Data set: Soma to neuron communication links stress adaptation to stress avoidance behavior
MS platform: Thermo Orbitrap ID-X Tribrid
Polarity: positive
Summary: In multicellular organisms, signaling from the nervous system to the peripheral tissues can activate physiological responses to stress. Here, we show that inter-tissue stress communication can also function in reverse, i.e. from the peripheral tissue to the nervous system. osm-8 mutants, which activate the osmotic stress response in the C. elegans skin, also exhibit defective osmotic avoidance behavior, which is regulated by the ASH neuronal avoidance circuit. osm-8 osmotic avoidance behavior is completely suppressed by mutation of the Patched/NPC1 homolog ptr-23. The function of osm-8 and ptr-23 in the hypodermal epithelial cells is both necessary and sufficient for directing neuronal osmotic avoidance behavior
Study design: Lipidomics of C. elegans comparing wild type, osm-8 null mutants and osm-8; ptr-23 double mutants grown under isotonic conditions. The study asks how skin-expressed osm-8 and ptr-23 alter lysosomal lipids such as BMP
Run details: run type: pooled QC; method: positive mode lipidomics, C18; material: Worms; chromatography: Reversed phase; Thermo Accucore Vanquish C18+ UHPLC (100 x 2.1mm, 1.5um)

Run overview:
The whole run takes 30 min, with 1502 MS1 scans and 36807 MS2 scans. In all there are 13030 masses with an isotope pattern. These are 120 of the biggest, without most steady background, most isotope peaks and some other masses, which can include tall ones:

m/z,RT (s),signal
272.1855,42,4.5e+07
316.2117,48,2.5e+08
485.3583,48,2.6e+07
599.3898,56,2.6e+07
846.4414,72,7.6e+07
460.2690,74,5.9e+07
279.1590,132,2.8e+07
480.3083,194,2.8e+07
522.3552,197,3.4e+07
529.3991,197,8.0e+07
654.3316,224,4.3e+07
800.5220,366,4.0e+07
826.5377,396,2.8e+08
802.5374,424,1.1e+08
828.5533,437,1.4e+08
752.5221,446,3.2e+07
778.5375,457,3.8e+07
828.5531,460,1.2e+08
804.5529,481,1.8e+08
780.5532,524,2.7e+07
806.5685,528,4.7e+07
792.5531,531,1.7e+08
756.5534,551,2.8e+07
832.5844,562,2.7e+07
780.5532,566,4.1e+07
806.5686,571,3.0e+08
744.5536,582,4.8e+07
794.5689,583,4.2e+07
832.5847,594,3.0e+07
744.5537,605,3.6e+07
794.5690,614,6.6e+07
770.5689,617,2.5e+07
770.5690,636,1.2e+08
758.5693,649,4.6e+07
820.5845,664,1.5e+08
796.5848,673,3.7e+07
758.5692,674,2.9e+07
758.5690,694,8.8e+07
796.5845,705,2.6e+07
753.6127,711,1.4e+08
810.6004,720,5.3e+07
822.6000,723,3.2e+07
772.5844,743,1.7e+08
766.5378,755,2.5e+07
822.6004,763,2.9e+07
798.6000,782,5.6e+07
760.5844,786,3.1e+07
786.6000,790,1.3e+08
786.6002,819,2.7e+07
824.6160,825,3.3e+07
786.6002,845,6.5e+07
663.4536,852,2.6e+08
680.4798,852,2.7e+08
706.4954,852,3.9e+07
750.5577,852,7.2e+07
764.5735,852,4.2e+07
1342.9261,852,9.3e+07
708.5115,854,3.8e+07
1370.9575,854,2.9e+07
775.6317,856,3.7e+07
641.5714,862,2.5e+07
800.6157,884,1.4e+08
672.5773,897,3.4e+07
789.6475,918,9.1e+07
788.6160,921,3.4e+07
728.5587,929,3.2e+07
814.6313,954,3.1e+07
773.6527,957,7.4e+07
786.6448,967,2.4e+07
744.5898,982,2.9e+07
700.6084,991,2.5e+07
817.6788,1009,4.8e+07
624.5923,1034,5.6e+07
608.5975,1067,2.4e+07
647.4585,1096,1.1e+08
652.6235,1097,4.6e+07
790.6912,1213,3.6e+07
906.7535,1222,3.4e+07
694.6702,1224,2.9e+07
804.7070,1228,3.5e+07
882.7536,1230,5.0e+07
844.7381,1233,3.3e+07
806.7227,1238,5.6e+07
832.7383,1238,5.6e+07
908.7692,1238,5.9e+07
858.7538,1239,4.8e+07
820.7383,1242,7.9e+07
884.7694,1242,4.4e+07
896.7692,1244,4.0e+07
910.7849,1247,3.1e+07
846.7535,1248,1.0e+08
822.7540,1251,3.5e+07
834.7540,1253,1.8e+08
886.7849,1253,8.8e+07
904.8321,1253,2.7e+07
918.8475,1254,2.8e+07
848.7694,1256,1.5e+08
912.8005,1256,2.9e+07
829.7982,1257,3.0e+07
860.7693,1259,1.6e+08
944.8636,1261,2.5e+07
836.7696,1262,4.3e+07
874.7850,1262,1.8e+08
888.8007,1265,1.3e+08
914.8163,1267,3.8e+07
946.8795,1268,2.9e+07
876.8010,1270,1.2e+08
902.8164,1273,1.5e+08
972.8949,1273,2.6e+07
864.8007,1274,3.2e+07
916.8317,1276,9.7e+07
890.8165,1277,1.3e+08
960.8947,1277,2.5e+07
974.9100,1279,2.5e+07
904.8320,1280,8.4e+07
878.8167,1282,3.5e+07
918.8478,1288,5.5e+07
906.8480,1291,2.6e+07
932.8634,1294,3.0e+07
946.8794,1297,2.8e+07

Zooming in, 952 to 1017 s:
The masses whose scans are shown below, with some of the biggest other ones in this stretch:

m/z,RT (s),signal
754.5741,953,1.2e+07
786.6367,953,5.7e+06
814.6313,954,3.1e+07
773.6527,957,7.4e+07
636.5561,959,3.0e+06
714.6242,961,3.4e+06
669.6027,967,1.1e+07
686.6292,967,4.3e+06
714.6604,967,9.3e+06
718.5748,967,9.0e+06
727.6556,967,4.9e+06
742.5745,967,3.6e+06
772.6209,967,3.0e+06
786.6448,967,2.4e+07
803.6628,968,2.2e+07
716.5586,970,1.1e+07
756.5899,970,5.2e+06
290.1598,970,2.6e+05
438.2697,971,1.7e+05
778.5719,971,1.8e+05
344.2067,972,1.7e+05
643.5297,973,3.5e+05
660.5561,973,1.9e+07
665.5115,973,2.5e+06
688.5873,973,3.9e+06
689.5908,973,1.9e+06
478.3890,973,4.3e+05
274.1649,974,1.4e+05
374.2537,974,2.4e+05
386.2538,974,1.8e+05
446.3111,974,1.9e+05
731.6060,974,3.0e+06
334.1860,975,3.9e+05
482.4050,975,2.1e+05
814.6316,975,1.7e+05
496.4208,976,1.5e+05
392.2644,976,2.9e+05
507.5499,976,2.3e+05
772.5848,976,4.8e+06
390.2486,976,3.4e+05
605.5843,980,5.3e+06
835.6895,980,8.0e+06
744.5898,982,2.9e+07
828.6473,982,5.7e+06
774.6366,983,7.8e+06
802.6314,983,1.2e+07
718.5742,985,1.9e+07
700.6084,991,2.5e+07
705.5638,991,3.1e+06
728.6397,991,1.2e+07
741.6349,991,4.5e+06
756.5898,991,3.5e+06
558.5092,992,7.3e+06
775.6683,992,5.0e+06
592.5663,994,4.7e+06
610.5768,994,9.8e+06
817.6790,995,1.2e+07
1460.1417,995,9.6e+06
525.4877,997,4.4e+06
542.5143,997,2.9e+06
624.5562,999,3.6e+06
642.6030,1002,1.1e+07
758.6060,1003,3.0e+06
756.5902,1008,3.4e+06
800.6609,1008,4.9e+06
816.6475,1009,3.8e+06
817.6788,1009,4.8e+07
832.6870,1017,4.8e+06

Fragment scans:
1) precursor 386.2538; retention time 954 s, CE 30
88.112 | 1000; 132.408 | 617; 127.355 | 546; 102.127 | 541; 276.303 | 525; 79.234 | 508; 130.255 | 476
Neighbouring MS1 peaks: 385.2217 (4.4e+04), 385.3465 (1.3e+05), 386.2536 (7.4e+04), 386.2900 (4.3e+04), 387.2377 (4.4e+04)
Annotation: Ion formula probably C20H36NO6+. A better scan would help confirm this. Some main peaks are unassigned, so the spectrum may be mixed. The spectrum may be mixed.

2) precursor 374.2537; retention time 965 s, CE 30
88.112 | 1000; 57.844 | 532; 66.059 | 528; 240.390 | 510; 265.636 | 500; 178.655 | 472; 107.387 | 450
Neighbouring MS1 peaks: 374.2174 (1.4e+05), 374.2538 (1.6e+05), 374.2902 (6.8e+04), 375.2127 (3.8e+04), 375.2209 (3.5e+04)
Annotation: Ion formula probably C19H36NO6+. A better scan would help confirm this. Some main peaks are unassigned, so the spectrum may be mixed. The spectrum may be mixed.

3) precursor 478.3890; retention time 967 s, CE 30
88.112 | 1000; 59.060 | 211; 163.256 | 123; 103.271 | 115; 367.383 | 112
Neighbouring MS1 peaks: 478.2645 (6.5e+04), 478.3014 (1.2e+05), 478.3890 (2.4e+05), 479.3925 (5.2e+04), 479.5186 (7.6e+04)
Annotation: Ion formula probably C29H52NO4+.
Peaks: 88.112 C5H14N+

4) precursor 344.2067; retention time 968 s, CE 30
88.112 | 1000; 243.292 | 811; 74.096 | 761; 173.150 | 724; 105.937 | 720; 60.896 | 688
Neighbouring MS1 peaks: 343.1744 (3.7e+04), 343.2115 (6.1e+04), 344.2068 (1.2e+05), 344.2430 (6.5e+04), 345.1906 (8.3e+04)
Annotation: Ion formula probably C17H30NO6+. Another ion of the same compound would help confirm this. Some main peaks are unassigned, so the spectrum may be mixed. The spectrum may be mixed.

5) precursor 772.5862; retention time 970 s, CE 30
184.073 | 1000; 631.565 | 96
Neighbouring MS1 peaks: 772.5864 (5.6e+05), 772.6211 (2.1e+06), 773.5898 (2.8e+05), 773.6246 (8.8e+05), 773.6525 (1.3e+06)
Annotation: Ion formula C43H83NO8P+; adduct and structure open.
Peaks: 184.073 C5H15NO4P+; 631.565 C41H75O4+

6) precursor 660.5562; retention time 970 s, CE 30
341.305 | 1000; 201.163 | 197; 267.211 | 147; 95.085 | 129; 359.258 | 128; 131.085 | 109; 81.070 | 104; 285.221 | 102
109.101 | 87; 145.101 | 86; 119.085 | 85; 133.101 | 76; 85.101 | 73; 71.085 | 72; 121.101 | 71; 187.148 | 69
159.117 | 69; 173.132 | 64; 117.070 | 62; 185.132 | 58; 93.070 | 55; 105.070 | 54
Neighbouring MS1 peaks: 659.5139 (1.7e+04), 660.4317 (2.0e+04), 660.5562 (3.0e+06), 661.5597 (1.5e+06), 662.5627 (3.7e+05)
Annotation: C41H74NO5+; most likely C41H70O5 as [M+NH4]+. No structure assigned.
Peaks: 71.085 C5H11+; 81.070 C6H9+; 85.101 C6H13+; 93.070 C7H9+; 95.085 C7H11+; 105.070 C8H9+; 109.101 C8H13+; 117.070 C9H9+; 119.085 C9H11+; 121.101 C9H13+; 131.085 C10H11+; 133.101 C10H13+; 145.101 C11H13+; 159.117 C12H15+; 173.132 C13H17+; 185.132 C14H17+; 187.148 C14H19+; 201.163 C15H21+; 267.211 C20H27+; 285.221 C20H29O+; 341.305 C21H41O3+; 359.258 C23H35O3+

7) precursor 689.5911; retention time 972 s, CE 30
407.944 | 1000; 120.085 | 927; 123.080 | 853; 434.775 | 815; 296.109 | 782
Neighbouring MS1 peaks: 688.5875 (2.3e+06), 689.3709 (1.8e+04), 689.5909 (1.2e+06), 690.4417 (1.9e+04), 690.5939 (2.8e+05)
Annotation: Ion formula C43H78NO5+; adduct and structure open. What was isolated is the M+1 isotope of that ion.

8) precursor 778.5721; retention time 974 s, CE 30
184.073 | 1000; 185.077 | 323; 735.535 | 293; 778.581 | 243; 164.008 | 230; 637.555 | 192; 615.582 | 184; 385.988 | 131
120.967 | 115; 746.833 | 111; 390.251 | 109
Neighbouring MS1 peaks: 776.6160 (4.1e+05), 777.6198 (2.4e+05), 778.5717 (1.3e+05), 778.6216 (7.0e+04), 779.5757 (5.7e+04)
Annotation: Ion formula C43H82NNaO7P+; adduct and structure open. Another ion of the same compound would help confirm this.
Peaks: 120.967 C2H2O4P+; 164.008 C2H8NNaO4P+; 615.582 C38H80O3P+

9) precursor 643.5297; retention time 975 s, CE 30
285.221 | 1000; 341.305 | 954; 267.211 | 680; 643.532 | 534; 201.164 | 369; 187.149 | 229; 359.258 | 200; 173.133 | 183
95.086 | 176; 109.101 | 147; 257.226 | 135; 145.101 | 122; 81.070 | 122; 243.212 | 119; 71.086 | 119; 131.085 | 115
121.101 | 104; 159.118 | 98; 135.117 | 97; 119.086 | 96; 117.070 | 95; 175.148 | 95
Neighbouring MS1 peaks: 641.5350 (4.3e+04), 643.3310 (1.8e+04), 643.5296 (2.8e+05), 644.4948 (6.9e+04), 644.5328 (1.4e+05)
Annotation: Elutes with scan 6, and together they fit one molecule, C41H70O5, as [M+NH4]+ there and [M+H]+ here. Going by this scan only: By mass alone: 145.101 C11H13+, 135.117 C10H15+, 131.085 C10H11+, 121.101 C9H13+, 119.086 C9H11+, 117.070 C9H9+, 109.101 C8H13+, 95.086 C7H11+, 81.070 C6H9+, 71.086 C5H11+. No formula scored well. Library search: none.

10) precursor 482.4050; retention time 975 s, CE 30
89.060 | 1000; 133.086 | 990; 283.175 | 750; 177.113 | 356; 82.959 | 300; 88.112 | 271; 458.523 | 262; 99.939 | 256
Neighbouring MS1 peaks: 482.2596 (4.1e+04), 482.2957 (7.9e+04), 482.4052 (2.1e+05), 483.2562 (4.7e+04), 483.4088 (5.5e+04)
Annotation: Ion formula C25H56NO7+; adduct and structure open.
Peaks: 283.175 C12H27O7+

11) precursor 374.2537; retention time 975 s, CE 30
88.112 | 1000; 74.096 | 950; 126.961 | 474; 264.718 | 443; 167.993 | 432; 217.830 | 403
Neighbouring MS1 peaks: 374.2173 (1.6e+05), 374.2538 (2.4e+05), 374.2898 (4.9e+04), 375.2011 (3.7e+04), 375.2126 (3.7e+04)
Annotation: Ion formula probably C19H36NO6+. A better scan would help confirm this. The spectrum may be mixed.
Peaks: 74.096 C4H12N+; 88.112 C5H14N+

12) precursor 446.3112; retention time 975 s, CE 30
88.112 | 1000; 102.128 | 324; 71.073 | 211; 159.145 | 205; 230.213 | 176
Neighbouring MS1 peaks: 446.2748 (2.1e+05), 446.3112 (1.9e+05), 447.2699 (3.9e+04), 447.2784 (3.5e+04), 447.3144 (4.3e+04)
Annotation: By mass alone: 102.128 C6H16N+, 88.112 C5H14N+. Formula candidates: C23H44NO7+, score 0.39. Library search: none. The spectrum may be mixed.

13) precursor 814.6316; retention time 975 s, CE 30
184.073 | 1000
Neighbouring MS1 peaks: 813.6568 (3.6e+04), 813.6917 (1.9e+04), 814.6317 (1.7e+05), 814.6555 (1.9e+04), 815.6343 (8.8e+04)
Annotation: C46H89NO8P+; most likely C46H88NO8P as [M+H]+. No structure assigned. Likely class: Glycerophospholipids. A better scan would help confirm this.
Peaks: 184.073 C5H15NO4P+

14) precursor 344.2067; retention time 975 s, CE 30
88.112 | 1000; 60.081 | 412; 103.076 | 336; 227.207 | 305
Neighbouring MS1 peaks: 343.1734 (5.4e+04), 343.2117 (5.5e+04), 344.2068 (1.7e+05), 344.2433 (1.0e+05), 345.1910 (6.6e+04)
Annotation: Ion formula probably C17H30NO6+. Another ion of the same compound would help confirm this. The spectrum may be mixed.
Peaks: 60.081 C3H10N+; 88.112 C5H14N+; 103.076 C5H11O2+

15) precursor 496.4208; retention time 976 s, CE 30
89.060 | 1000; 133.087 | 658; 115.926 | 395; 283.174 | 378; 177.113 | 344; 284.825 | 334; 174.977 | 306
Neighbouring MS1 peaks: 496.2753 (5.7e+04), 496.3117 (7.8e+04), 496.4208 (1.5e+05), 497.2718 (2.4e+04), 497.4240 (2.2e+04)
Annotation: C26H58NO7+; most likely C26H54O7 as [M+NH4]+. No structure assigned. Likely class: Organooxygen compounds. A better scan would help confirm this.
Ranked candidates for C26H54O7 [M+NH4]+: 42% 3,6,9,12,15,18-Hexaoxadotriacontan-1-ol, CCCCCCCCCCCCCCOCCOCCOCCOCCOCCOCCO; 58% something else
Peaks: 283.174 C12H27O7+

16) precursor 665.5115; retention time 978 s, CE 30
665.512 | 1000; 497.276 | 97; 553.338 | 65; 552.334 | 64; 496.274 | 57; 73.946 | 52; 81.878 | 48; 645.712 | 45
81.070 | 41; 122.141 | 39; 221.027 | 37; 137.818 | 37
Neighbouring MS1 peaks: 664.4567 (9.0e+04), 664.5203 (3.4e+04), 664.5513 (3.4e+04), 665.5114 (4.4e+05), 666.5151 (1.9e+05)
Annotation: Elutes with scan 6, and together they fit one molecule, C41H70O5, as [M+NH4]+ there and [M+Na]+ here. So this ion is probably C41H70NaO5+.

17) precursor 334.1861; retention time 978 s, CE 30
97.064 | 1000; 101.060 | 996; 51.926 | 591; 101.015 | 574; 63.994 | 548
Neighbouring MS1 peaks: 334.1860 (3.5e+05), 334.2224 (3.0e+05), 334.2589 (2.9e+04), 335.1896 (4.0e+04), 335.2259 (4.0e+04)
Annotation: Ion formula C15H28NO7+; adduct and structure open. A better scan would help confirm this. The spectrum may be mixed.
Peaks: 63.994 C4O+•; 97.064 C6H9O+; 101.060 C5H9O2+

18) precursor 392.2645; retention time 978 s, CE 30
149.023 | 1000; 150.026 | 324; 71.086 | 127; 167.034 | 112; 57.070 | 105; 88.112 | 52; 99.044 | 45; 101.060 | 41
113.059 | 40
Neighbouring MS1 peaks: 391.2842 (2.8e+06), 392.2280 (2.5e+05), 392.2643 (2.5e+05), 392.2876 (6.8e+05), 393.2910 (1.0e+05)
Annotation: Ion formula probably C19H38NO7+. Another ion of the same compound would help confirm this. The spectrum may be mixed.
Peaks: 57.070 C4H9+; 71.086 C5H11+; 88.112 C5H14N+; 99.044 C5H7O2+; 101.060 C5H9O2+; 113.059 C6H9O2+; 149.023 C8H5O3+; 167.034 C8H7O4+

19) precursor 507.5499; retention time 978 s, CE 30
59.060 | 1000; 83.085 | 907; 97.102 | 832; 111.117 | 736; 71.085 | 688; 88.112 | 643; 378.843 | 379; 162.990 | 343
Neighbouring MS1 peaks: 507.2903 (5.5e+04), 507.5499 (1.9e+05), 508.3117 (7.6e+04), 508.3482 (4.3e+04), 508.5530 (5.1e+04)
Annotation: Ion formula probably C35H71O+. The spectrum may be mixed.
Ranked candidates for C35H70O [M+H]+: 5% 6-pentatriacontanone, CCCCCCCCCCCCCCCCCCCCCCCCCCCCCC(=O)CCCCC; 4% 18-pentatriacontanone, CCCCCCCCCCCCCCCCCC(=O)CCCCCCCCCCCCCCCCC; 4% pentatriacontan-16-one, CCCCCCCCCCCCCCCCCCCC(=O)CCCCCCCCCCCCCCC; 4% pentatriacontan-8-one, CCCCCCCCCCCCCCCCCCCCCCCCCCCC(=O)CCCCCCC; 83% something else
Peaks: 71.085 C5H11+; 83.085 C6H11+; 97.102 C7H13+; 111.117 C8H15+

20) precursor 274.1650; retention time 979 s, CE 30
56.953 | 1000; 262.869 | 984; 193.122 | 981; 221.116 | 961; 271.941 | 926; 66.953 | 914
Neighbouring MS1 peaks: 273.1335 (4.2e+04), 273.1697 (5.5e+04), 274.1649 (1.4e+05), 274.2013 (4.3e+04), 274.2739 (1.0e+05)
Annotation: Ion formula probably C13H24NO5+. A better scan would help confirm this. The spectrum may be mixed.

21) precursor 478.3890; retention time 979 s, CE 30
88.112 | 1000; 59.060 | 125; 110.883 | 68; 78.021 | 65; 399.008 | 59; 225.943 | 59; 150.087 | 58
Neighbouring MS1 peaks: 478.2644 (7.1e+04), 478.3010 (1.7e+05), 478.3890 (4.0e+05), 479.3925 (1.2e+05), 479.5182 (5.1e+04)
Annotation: Ion formula probably C29H52NO4+.
Peaks: 88.112 C5H14N+

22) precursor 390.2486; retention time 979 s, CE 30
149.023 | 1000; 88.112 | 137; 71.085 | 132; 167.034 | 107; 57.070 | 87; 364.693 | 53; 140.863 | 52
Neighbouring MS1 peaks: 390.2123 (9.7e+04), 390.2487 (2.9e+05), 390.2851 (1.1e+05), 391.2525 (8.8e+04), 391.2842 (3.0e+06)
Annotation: By mass alone: 88.112 C5H14N+, 71.085 C5H11+, 57.070 C4H9+. No formula scored well. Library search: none.

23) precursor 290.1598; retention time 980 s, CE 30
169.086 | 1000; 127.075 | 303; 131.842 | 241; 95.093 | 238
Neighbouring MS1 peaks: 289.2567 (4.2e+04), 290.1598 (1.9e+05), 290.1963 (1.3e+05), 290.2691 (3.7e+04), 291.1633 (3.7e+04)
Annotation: Ion formula probably C13H24NO6+.
Ranked candidates for C13H23NO6 [M+H]+: 18% diethyl 2-[(2S)-4-methyl-1-nitropentan-2-yl]propanedioate, CCOC(=O)C(C(=O)OCC)C(CC(C)C)C[N+](=O)[O-]; 82% something else
Peaks: 127.075 C7H11O2+; 169.086 C9H13O3+

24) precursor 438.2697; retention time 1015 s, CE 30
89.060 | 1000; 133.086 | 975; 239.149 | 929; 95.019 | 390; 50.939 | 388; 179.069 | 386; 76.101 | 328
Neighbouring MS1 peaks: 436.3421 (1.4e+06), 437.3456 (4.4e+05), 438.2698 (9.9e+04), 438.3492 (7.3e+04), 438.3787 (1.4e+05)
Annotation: Ion formula probably C20H40NO9+. Another ion of the same compound would help confirm this. The spectrum may be mixed.
Peaks: 89.060 C4H9O2+; 133.086 C6H13O3+; 179.069 C10H11O3+; 239.149 C10H23O6+

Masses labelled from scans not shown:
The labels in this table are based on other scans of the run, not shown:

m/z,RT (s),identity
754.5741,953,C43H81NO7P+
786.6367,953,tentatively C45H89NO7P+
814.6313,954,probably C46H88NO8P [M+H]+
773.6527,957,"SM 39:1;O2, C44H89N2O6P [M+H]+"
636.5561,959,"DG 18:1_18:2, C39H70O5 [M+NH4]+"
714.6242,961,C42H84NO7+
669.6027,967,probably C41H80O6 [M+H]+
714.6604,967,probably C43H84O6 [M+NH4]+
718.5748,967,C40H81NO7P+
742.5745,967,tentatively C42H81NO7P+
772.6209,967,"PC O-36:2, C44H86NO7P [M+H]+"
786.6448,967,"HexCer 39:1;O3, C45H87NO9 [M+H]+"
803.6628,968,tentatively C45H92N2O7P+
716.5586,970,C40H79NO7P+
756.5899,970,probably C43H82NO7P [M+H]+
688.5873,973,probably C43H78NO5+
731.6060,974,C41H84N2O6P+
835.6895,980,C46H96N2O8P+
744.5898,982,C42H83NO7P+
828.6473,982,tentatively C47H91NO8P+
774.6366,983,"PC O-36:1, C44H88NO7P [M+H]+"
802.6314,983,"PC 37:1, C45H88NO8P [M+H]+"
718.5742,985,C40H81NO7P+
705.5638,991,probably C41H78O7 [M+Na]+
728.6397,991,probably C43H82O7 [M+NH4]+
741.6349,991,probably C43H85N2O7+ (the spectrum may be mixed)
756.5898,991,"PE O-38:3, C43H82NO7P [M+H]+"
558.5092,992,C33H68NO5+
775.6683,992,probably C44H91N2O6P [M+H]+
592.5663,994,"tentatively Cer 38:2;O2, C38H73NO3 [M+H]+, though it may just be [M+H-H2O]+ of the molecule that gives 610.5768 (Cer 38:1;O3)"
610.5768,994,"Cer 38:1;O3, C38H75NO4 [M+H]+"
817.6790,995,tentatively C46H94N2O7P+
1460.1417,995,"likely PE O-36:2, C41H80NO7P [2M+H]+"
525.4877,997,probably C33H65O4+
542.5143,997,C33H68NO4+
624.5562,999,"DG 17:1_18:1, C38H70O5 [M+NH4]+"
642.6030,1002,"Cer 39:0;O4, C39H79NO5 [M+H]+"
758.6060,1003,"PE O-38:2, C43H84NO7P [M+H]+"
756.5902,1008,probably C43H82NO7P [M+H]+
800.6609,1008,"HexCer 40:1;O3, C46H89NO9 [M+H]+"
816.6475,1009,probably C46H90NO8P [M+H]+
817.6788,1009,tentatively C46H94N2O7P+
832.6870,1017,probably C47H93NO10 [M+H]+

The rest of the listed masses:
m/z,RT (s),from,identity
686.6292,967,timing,probably [M+NH4]+ of the molecule that gives 669.6027 (C41H80O6)
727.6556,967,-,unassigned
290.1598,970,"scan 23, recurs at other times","tentatively C13H24NO6+ (perhaps background, or a peak's tail)"
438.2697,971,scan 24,tentatively C20H40NO9+ (the spectrum may be mixed)
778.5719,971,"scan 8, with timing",probably [M+Na]+ of the molecule that gives 756.5899 (C43H82NO7P)
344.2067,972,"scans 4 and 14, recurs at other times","tentatively C17H30NO6+ (the spectrum may be mixed) (perhaps background, or a peak's tail)"
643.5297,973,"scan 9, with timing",probably [M+H]+ of the molecule that gives 660.5561 (C41H70O5)
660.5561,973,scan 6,probably C41H70O5 [M+NH4]+
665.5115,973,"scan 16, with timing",probably [M+Na]+ of the molecule that gives 660.5561 (C41H70O5)
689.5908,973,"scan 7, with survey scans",probably an isotope peak of 688.5873
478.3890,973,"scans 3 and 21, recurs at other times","tentatively C29H52NO4+ (perhaps background, or a peak's tail)"
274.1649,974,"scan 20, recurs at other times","tentatively C13H24NO5+ (the spectrum may be mixed) (perhaps background, or a peak's tail)"
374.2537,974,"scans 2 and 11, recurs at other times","tentatively C19H36NO6+ (the spectrum may be mixed) (perhaps background, or a peak's tail)"
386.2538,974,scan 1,tentatively C20H36NO6+ (the spectrum may be mixed)
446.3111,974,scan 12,unassigned
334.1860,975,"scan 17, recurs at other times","probably C15H28NO7+ (the spectrum may be mixed) (perhaps background, or a peak's tail)"
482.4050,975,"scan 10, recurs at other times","C25H56NO7+ (perhaps background, or a peak's tail)"
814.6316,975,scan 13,probably C46H88NO8P [M+H]+
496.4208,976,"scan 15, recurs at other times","probably C26H54O7 [M+NH4]+ (perhaps background, or a peak's tail)"
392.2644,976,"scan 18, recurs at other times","tentatively C19H38NO7+ (the spectrum may be mixed) (perhaps background, or a peak's tail)"
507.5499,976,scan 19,tentatively C35H71O+ (the spectrum may be mixed)
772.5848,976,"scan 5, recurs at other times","C43H83NO8P+ (perhaps background, or a peak's tail)"
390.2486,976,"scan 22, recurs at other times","unassigned (perhaps background, or a peak's tail)"
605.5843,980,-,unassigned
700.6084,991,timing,probably [M+NH4]+ of the molecule that gives 705.5638 (C41H78O7)

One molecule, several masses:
- At 967 s, 2 masses probably come from one molecule, C41H80O6: 669.6027 [M+H]+ and 686.6292 [M+NH4]+.
- At 970 s, 2 masses probably come from one molecule, C43H82NO7P: 756.5899 [M+H]+ and 778.5719 [M+Na]+.
- At 973 s, 3 masses probably come from one molecule, C41H70O5: 660.5561 [M+NH4]+, 643.5297 [M+H]+ and 665.5115 [M+Na]+.
- At 991 s, 2 masses probably come from one molecule, C41H78O7: 705.5638 [M+Na]+ and 700.6084 [M+NH4]+.